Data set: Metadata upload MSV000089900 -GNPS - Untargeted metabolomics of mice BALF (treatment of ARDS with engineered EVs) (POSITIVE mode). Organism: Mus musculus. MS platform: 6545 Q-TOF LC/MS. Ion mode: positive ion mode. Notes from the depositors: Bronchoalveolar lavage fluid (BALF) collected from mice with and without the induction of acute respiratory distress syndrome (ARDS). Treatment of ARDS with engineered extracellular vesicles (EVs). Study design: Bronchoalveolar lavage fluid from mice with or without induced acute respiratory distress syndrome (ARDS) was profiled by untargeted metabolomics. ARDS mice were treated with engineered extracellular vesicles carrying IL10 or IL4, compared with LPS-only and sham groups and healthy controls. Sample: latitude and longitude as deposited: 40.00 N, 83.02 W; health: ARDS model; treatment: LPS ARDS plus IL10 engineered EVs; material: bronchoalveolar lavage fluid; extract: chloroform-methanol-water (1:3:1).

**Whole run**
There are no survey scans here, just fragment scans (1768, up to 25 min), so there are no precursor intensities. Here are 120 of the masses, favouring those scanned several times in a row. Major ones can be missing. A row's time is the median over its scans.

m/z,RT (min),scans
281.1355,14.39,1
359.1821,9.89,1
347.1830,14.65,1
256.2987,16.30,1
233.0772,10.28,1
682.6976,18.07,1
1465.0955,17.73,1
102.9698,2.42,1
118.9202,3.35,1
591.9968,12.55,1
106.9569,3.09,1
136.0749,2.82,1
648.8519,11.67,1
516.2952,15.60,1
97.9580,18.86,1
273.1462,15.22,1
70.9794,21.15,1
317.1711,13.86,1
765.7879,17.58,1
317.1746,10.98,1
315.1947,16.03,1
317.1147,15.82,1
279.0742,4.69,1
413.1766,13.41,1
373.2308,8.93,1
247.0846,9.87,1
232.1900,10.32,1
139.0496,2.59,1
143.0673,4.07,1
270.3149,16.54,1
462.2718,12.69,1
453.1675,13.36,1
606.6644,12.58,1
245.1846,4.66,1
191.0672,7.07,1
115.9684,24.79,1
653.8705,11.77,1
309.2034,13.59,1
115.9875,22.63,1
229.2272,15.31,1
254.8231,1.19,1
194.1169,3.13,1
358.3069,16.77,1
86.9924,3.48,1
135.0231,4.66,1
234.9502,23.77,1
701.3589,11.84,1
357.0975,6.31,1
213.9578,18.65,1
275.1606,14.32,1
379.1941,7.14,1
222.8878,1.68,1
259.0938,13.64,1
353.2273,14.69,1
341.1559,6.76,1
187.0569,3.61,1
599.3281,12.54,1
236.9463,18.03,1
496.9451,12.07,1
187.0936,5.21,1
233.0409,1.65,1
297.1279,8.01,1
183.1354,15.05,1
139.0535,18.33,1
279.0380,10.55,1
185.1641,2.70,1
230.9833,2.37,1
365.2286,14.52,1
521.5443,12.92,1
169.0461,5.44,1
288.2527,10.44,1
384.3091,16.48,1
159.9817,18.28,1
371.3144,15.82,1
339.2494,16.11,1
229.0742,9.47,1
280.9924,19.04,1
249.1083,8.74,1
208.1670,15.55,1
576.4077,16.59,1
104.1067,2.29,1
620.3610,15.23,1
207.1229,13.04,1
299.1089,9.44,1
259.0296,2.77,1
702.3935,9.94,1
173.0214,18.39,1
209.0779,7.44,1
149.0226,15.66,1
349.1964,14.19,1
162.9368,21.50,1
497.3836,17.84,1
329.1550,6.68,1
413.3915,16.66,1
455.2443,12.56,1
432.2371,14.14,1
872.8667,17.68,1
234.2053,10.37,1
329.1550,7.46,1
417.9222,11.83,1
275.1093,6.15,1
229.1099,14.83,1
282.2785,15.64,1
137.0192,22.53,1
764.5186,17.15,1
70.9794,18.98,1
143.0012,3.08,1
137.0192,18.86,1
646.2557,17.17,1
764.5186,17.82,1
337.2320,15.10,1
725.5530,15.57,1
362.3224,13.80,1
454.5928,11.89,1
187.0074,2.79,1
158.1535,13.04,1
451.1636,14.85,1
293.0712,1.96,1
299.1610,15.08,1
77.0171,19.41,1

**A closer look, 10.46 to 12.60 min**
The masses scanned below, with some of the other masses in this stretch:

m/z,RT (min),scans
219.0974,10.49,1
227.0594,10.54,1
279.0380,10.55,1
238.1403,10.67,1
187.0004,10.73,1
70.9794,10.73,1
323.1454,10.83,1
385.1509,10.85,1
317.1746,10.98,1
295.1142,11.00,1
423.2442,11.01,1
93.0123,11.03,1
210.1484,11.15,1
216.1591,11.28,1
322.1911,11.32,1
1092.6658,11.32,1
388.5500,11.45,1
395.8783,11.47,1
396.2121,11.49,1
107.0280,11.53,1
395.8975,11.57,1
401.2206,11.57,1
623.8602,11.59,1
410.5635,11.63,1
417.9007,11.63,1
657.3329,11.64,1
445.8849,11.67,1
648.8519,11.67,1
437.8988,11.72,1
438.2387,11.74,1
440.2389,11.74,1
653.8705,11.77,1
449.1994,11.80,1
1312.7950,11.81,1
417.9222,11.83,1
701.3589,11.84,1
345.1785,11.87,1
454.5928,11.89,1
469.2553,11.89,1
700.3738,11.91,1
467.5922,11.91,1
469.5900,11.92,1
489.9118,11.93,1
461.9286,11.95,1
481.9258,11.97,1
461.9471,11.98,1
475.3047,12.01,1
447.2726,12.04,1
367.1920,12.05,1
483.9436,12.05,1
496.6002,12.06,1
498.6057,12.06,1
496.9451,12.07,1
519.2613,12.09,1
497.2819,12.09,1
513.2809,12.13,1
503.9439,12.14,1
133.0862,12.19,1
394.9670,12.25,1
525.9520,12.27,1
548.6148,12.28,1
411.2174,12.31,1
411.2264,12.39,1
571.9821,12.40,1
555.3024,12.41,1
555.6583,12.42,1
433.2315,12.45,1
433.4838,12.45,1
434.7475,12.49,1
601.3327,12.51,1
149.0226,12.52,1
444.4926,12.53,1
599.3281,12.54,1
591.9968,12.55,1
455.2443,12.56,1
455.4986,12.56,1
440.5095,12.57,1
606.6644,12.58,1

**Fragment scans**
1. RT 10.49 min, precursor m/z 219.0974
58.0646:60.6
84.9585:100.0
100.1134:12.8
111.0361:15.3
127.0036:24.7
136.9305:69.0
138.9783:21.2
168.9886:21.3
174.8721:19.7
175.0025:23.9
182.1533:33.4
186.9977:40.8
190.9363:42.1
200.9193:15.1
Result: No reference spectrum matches. Formula: undetermined.

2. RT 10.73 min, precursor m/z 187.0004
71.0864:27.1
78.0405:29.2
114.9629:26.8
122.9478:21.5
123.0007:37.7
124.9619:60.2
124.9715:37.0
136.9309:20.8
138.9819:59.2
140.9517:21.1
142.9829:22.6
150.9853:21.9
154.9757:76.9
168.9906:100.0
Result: Ion formula probably C3H8O7P+. Much of the strong signal is not assigned to this ion.

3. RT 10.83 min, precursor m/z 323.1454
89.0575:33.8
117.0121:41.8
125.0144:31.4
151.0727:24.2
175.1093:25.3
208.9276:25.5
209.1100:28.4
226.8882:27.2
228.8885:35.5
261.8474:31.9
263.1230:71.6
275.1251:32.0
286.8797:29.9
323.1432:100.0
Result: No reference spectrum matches. Formula: undetermined. Mass differences fit C2H4O2 to 263.1230.

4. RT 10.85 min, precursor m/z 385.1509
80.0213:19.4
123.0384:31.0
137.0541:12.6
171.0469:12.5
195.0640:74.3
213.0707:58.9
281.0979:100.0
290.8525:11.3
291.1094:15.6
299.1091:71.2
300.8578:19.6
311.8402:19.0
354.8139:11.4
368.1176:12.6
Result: [M+Na]+ of C16H26O9; best candidate, uncertain: CC(O)CC(=O)OC(C)CC(=O)OC(C)CC(=O)OC(C)CC(=O)O. This scan alone may not settle the call.
Fragment ions: 213.0707 = C8H14NaO5+
Chance of each structure for C16H26O9 [M+Na]+: CC(O)CC(=O)OC(C)CC(=O)OC(C)CC(=O)OC(C)CC(=O)O 70%; other 30%

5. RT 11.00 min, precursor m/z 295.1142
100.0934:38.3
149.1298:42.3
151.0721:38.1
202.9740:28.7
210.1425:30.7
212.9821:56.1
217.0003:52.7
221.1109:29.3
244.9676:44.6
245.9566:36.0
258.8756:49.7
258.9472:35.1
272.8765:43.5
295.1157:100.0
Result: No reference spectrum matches. Formula: undetermined. Mass differences fit C2H2O3 to 221.1109.

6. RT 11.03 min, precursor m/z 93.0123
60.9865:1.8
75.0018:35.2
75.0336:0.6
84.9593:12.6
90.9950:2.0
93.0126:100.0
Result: Reads as inorganic or metal-containing ion. This scan alone may not settle the call.

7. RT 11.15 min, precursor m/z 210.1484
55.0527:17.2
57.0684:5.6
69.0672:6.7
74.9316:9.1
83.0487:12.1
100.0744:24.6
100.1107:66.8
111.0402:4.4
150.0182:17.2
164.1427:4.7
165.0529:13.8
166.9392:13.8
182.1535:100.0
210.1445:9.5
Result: Composition C12H20NO2+; not identified further.
Fragment ions: 55.0527 = C4H7+; 57.0684 = C4H9+; 83.0487 = C5H7O+; 100.0744 = C5H10NO+; 100.1107 = C6H14N+; 164.1427 = C11H18N+; 182.1535 = C11H20NO+

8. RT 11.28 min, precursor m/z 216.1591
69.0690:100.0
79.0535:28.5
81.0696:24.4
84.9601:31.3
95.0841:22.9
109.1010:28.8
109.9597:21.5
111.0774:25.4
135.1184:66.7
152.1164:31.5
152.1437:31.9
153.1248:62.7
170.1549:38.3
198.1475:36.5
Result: Composition C11H22NO3+; not identified further.
Fragment ions: 69.0690 = C5H9+; 79.0535 = C6H7+; 81.0696 = C6H9+; 95.0841 = C7H11+; 109.1010 = C8H13+; 152.1437 = C10H18N+; 153.1248 = C10H17O+; 170.1549 = C10H20NO+; 198.1475 = C11H20NO2+

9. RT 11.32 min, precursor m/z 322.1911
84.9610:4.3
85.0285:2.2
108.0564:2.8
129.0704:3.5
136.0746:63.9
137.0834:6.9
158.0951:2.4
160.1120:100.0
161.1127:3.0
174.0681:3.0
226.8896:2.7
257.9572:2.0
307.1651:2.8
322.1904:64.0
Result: Composition C20H24N3O+; not identified further.
Fragment ions: 136.0746 = C8H10NO+; 160.1120 = C11H14N+; 322.1904 = precursor

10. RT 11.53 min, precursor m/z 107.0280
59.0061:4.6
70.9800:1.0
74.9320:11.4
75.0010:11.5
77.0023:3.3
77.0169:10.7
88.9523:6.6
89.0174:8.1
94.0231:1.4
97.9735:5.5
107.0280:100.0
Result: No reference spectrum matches. Formula: undetermined. Mass differences fit H2O to 89.0174, CH2O to 77.0169, CH4O to 75.0010.

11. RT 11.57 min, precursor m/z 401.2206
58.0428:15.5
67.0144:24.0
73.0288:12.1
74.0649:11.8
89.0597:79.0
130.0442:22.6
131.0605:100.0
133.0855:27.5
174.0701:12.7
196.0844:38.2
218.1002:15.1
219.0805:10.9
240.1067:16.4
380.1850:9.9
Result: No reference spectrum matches. Formula: undetermined.

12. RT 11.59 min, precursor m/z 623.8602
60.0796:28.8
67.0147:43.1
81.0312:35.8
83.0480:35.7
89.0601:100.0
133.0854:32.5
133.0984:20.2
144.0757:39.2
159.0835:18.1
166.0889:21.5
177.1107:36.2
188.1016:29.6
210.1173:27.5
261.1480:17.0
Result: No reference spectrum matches. Formula: undetermined.

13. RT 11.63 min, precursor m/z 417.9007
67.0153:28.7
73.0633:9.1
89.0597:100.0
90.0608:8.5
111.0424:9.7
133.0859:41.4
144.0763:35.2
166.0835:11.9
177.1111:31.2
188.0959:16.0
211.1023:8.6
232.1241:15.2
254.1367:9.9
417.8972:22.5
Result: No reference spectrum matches. Formula: undetermined.

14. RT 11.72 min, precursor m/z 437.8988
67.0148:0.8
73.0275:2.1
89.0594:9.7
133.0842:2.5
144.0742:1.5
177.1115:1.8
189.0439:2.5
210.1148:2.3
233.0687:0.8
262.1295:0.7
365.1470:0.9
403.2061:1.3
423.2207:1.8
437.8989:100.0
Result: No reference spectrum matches. Formula: undetermined.

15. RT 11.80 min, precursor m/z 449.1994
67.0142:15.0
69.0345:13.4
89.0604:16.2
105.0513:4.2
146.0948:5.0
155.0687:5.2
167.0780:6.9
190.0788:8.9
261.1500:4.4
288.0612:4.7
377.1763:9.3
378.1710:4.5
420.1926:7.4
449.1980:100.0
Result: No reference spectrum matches. Formula: undetermined.

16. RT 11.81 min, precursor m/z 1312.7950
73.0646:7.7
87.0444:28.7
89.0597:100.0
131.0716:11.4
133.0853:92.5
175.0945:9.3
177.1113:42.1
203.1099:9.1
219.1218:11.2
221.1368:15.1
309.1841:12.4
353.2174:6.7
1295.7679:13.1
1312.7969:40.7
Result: [M+NH4]+ of C58H118O30; best candidate, uncertain: OCCOCCOCCOCCOCCOCCOCCOCCOCCOCCOCCOCCOCCOCCOCCOCCOCCOCCOCCOCCOCCOCCOCCOCCOCCOCCOCCOCCOCCO.
Fragment ions: 73.0646 = C4H9O+; 87.0444 = C4H7O2+; 89.0597 = C4H9O2+; 133.0853 = C6H13O3+; 175.0945 = C8H15O4+; 177.1113 = C8H17O4+; 219.1218 = C10H19O5+; 221.1368 = C10H21O5+; 309.1841 = C21H25O2+; 353.2174 = C16H33O8+; 1295.7679 = C58H119O30+; 1312.7969 = precursor
Chance of each structure for C58H118O30 [M+NH4]+: OCCOCCOCCOCCOCCOCCOCCOCCOCCOCCOCCOCCOCCOCCOCCOCCOCCOCCOCCOCCOCCOCCOCCOCCOCCOCCOCCOCCOCCO 50%; other 50%

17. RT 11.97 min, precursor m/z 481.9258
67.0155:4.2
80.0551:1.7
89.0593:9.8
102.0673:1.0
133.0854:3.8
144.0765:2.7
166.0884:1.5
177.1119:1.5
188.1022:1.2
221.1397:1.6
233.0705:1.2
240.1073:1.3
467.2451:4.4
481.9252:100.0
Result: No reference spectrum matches. Formula: undetermined.

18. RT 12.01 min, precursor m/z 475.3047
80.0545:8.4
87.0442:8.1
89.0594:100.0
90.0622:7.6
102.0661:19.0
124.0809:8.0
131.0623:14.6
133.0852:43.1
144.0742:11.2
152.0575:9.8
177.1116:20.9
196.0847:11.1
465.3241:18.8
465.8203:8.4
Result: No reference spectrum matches. Formula: undetermined.

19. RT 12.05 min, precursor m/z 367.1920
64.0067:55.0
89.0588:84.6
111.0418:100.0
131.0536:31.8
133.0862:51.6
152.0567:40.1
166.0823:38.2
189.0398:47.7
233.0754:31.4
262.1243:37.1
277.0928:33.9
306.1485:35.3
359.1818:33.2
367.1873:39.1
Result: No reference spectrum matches. Formula: undetermined.

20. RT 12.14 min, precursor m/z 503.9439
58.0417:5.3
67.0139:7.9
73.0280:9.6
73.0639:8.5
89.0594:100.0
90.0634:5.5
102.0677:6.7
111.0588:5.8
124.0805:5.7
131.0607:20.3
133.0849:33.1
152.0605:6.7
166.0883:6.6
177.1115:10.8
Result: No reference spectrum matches. Formula: undetermined.

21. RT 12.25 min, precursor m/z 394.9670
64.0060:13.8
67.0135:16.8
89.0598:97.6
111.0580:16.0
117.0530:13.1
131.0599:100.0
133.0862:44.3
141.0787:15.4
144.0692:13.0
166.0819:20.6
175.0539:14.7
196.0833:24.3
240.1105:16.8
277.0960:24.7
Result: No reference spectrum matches. Formula: undetermined.

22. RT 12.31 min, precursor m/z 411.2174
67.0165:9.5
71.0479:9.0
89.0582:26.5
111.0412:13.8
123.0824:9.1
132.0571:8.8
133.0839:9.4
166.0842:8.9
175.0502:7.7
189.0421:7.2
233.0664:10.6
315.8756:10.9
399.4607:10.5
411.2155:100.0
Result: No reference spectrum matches. Formula: undetermined.

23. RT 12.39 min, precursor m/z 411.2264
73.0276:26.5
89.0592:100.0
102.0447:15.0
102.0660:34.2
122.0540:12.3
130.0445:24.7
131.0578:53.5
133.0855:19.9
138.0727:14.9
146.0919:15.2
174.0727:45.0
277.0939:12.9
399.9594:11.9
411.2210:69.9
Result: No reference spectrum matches. Formula: undetermined.

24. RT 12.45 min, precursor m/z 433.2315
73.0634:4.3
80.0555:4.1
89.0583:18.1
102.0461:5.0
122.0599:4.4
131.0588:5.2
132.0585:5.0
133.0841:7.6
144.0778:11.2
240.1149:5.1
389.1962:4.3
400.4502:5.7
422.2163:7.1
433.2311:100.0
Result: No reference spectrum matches. Formula: undetermined.

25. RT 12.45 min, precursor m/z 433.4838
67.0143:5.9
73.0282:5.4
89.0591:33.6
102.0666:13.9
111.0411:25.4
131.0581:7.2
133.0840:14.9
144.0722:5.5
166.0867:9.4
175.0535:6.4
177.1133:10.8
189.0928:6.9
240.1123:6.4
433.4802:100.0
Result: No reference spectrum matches. Formula: undetermined.

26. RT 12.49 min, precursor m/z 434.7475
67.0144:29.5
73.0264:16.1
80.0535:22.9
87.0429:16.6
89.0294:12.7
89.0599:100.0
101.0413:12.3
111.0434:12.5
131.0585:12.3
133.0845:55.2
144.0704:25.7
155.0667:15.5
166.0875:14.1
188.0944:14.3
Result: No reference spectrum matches. Formula: undetermined.

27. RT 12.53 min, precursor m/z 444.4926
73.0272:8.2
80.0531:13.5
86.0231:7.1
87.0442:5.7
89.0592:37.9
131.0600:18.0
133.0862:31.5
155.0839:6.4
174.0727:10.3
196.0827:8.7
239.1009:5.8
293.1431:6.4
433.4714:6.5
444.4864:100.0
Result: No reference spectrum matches. Formula: undetermined.

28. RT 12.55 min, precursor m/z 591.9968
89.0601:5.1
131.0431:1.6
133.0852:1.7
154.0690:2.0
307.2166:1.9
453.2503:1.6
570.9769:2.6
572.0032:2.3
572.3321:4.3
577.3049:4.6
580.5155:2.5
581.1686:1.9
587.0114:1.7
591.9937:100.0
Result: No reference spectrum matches. Formula: undetermined.

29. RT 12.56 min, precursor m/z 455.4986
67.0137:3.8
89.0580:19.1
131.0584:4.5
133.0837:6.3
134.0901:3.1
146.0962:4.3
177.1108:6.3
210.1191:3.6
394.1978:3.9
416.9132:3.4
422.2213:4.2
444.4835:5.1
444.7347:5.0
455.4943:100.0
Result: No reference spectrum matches. Formula: undetermined.

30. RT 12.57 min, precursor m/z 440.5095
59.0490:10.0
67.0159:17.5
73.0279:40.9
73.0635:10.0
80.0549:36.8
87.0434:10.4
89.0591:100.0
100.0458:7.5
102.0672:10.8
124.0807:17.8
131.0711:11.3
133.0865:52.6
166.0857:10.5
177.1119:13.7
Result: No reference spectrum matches. Formula: undetermined.

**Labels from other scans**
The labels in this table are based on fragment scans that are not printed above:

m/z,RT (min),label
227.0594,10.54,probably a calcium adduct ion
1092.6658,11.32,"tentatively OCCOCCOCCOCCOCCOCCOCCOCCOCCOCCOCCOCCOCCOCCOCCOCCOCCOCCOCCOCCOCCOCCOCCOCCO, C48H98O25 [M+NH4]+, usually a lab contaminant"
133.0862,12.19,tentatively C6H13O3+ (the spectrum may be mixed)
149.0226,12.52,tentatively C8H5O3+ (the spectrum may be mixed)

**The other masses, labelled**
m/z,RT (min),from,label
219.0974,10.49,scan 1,unlabelled
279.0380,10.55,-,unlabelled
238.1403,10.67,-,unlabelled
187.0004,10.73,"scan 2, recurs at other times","tentatively C3H8O7P+ (the spectrum may be mixed) (perhaps background, or a peak's tail)"
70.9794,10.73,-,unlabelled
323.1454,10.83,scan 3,unlabelled
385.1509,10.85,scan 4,"tentatively CC(O)CC(=O)OC(C)CC(=O)OC(C)CC(=O)OC(C)CC(=O)O, C16H26O9 [M+Na]+"
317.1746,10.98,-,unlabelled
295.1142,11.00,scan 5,unlabelled
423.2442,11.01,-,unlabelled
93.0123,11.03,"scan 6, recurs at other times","probably an inorganic or metal-containing ion (perhaps background, or a peak's tail)"
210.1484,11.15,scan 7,C12H20NO2+
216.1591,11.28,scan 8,C11H22NO3+
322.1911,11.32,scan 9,C20H24N3O+
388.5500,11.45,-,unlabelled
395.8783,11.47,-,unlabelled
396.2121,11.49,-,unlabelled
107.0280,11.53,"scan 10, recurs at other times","unlabelled (perhaps background, or a peak's tail)"
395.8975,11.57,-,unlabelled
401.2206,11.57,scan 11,unlabelled
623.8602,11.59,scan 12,unlabelled
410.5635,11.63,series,"probably a PEG-type polymer or detergent, in a series 44.026 Da apart in neutral mass"
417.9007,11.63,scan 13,unlabelled
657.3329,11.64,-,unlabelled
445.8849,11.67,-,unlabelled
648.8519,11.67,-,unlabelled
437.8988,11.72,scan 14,unlabelled
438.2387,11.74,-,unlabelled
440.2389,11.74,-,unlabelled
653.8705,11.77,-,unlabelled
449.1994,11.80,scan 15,unlabelled
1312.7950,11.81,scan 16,"tentatively OCCOCCOCCOCCOCCOCCOCCOCCOCCOCCOCCOCCOCCOCCOCCOCCOCCOCCOCCOCCOCCOCCOCCOCCOCCOCCOCCOCCOCCO, C58H118O30 [M+NH4]+, usually a lab contaminant"
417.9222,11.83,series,"probably a PEG-type polymer or detergent, in a series 44.026 Da apart in neutral mass"
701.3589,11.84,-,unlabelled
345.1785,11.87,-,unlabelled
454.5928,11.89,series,"probably a PEG-type polymer or detergent, in a series 44.026 Da apart in neutral mass"
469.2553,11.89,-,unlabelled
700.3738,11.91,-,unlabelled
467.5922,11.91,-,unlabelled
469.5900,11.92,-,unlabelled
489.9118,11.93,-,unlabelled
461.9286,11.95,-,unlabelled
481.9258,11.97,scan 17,unlabelled
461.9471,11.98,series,"probably a PEG-type polymer or detergent, in a series 44.026 Da apart in neutral mass"
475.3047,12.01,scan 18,unlabelled
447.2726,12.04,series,"probably a PEG-type polymer or detergent, in a series 44.026 Da apart in neutral mass"
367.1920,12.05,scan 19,unlabelled
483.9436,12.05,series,"probably a PEG-type polymer or detergent, in a series 44.026 Da apart in neutral mass"
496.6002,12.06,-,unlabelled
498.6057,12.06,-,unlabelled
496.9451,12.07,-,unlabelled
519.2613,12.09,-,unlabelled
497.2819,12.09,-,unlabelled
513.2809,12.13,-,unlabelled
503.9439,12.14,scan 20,unlabelled
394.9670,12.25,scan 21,unlabelled
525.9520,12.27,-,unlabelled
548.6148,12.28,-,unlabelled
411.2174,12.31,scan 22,unlabelled
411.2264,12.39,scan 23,unlabelled
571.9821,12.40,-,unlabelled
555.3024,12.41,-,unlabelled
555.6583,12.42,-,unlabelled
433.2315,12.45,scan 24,unlabelled
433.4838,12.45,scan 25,unlabelled
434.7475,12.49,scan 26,unlabelled
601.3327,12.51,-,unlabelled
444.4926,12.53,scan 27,unlabelled
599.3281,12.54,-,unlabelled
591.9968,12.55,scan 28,unlabelled
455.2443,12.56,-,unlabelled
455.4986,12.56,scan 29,unlabelled
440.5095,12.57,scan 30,unlabelled
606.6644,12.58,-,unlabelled